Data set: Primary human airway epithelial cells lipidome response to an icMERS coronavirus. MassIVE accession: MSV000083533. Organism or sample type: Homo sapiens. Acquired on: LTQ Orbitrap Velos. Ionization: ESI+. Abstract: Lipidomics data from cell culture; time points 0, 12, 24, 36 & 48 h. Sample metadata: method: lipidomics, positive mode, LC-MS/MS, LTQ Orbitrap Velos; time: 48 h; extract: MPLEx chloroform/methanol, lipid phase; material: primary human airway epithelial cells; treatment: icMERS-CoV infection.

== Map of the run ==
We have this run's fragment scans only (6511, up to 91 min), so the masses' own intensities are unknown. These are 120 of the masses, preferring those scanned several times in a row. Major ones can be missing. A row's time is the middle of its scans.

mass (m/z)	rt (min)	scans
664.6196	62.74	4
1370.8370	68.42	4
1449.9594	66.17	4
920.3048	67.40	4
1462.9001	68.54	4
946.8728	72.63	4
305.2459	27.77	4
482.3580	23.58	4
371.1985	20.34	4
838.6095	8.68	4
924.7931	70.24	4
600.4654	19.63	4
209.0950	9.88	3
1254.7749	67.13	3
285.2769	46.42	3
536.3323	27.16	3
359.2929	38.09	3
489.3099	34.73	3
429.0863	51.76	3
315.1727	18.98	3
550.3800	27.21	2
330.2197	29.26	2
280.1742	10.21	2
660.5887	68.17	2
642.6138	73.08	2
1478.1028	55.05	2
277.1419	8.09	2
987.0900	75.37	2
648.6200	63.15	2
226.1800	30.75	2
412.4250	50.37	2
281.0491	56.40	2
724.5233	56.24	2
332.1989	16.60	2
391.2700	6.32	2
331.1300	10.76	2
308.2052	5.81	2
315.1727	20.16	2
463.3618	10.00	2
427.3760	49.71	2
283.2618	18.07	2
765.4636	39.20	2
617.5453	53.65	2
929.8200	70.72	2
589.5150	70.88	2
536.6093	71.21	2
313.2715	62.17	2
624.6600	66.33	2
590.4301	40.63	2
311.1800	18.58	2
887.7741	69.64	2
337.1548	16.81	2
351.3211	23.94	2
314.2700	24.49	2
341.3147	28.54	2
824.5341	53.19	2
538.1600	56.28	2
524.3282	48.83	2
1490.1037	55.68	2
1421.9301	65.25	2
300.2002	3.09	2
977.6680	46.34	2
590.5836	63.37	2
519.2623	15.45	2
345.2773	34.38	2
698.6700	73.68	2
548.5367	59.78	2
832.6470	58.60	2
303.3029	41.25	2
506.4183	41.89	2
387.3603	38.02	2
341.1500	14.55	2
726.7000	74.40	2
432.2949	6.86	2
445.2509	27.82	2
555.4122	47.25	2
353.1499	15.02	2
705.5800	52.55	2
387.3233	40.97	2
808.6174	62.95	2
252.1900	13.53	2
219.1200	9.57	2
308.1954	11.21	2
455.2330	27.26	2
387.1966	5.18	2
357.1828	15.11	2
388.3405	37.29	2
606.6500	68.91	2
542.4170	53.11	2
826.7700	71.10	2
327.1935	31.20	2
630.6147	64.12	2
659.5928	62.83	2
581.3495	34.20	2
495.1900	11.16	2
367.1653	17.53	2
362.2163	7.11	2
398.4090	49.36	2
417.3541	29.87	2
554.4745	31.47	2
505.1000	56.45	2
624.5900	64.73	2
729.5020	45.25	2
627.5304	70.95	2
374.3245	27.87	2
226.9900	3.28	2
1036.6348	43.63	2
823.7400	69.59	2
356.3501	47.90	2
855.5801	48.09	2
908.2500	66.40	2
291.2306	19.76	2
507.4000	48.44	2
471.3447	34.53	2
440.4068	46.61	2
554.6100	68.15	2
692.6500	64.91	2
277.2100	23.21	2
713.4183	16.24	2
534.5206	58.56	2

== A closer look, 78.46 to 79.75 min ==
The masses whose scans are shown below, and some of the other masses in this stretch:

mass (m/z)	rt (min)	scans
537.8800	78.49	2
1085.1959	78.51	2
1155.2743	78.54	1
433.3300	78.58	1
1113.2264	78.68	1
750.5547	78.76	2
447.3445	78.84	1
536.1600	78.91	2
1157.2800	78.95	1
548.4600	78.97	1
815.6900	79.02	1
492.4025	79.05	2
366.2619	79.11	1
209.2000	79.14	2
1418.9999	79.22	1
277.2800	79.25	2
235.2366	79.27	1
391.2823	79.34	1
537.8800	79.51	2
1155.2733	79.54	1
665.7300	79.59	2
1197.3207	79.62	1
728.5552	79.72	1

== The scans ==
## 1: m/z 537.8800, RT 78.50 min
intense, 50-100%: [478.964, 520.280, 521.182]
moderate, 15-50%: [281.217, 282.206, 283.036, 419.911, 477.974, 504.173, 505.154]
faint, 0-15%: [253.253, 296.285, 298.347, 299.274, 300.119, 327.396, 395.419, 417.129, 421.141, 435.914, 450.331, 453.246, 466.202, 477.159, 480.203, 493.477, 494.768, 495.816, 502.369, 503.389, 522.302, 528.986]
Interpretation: Reads as inorganic or metal-containing ion. This scan alone may not settle the call.

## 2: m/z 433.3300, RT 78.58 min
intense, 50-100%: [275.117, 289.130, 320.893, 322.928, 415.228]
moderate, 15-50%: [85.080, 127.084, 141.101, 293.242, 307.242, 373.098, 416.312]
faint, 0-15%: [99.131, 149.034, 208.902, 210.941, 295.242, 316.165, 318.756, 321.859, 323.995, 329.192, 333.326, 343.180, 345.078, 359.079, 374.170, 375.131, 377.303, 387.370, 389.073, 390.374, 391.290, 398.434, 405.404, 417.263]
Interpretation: Tentative composition C27H45O4+. This scan alone may not settle the call. Much of the strong signal is not assigned to this ion.

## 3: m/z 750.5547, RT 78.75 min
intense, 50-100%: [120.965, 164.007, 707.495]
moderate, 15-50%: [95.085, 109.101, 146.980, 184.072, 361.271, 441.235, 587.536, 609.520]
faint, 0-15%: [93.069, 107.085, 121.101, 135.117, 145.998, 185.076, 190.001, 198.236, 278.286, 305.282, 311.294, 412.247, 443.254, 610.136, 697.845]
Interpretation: Small ions: 135.117 C10H15+, 121.101 C9H13+, 109.101 C8H13+, 107.085 C8H11+, 95.085 C7H11+, 93.069 C7H9+.

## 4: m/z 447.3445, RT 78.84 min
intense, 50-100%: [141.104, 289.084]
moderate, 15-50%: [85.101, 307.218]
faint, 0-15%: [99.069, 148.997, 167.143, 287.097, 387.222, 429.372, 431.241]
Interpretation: Tentative composition C28H47O4+. This scan alone may not settle the call. Much of the strong signal is not assigned to this ion.

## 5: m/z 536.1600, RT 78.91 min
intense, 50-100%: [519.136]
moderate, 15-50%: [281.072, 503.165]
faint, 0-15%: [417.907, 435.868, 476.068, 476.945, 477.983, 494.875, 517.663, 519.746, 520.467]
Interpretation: Reads as siloxane background ion. This scan alone may not settle the call.

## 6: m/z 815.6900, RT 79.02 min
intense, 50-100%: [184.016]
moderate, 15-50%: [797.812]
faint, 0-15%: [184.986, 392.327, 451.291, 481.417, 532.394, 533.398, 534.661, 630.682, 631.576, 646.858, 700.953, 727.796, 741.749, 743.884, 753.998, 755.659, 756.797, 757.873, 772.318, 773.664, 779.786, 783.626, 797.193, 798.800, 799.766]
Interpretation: Tentative composition C47H96N2O6P+. This scan alone may not settle the call.

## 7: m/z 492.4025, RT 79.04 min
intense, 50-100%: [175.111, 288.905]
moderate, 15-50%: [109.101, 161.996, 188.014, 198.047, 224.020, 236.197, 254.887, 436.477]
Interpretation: Tentative composition C30H54NO4+.

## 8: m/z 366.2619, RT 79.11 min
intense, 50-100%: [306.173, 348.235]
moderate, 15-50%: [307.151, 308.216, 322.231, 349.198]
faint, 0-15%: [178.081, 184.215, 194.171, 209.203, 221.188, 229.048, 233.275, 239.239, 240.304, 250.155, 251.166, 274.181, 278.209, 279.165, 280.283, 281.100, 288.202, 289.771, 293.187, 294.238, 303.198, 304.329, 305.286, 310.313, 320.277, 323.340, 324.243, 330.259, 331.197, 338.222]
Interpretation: Tentative composition C21H36NO4+. Much of the strong signal is not assigned to this ion.

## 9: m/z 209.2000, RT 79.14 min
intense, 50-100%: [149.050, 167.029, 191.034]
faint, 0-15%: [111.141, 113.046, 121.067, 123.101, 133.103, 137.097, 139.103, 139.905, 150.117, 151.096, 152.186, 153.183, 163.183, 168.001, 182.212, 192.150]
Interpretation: Ion formula C13H25N2+; adduct and structure open. This scan alone may not settle the call. Much of the strong signal is not assigned to this ion.

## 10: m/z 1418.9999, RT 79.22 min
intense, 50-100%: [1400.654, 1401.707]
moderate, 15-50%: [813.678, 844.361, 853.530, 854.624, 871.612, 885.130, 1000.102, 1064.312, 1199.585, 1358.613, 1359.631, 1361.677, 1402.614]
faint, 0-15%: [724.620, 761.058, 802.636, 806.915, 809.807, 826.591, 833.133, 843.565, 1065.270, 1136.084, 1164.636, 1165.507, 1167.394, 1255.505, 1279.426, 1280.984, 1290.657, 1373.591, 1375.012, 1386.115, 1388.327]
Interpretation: Tentative composition C77H146NO17P2+.

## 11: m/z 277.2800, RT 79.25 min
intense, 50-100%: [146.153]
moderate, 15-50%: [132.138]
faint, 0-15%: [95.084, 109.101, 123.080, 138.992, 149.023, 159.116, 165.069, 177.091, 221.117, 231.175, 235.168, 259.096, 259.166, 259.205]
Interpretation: Unknown.

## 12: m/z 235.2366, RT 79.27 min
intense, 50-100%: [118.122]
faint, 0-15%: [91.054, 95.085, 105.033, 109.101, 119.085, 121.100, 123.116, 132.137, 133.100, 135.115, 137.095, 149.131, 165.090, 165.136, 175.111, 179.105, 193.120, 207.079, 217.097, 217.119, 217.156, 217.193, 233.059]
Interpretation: Ion formula C12H31N2O2+; adduct and structure open.
Peaks:
118.122: C6H16NO+

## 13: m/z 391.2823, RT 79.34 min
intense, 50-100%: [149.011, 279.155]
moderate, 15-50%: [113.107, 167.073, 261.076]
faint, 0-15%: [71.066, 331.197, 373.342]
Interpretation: Tentative composition C24H39O4+. Much of the strong signal is not assigned to this ion.

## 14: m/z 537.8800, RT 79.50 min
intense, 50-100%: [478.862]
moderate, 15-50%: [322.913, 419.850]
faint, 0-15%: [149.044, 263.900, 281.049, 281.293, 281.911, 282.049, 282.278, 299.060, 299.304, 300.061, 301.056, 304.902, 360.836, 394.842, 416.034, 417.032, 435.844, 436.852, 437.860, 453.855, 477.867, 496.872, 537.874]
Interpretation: Reads as inorganic or metal-containing ion.

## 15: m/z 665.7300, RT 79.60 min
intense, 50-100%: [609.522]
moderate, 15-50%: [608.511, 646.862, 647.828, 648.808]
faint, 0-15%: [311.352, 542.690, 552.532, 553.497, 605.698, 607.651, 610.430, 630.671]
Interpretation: Reads as inorganic or metal-containing ion.

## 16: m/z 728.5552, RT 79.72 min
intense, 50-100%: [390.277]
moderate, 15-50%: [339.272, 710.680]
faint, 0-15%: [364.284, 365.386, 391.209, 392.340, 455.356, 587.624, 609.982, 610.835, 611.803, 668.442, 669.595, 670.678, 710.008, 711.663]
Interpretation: Ion C41H79NO7P+, likely [M+H]+ of C41H78NO7P; structure open. Class: Glycerophospholipids. This scan alone may not settle the call.
Peaks:
364.284: C22H38NO3+
390.277: C27H36NO+

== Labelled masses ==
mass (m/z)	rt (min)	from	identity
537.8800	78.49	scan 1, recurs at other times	probably an inorganic or metal-containing ion (perhaps background, or a peak's tail)
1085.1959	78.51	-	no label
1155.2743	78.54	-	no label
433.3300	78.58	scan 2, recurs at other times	tentatively C27H45O4+ (the spectrum may be mixed) (perhaps background, or a peak's tail)
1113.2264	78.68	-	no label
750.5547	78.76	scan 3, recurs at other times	no label (perhaps background, or a peak's tail)
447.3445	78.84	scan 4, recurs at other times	tentatively C28H47O4+ (the spectrum may be mixed) (perhaps background, or a peak's tail)
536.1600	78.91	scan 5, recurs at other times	probably a siloxane background ion (perhaps background, or a peak's tail)
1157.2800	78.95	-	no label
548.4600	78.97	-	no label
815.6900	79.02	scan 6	tentatively C47H96N2O6P+
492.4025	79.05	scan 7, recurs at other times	tentatively C30H54NO4+ (perhaps background, or a peak's tail)
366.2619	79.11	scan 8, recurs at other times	tentatively C21H36NO4+ (the spectrum may be mixed) (perhaps background, or a peak's tail)
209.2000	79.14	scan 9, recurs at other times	probably C13H25N2+ (the spectrum may be mixed) (perhaps background, or a peak's tail)
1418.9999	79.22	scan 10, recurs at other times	tentatively C77H146NO17P2+ (perhaps background, or a peak's tail)
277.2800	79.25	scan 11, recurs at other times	no label (perhaps background, or a peak's tail)
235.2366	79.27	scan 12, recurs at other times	C12H31N2O2+ (perhaps background, or a peak's tail)
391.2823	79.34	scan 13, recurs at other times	tentatively C24H39O4+ (the spectrum may be mixed) (perhaps background, or a peak's tail)
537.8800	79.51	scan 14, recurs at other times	probably an inorganic or metal-containing ion (perhaps background, or a peak's tail)
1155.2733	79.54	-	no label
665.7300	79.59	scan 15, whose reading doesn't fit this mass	no label
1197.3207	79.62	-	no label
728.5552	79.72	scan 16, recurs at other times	probably C41H78NO7P [M+H]+ (perhaps background, or a peak's tail)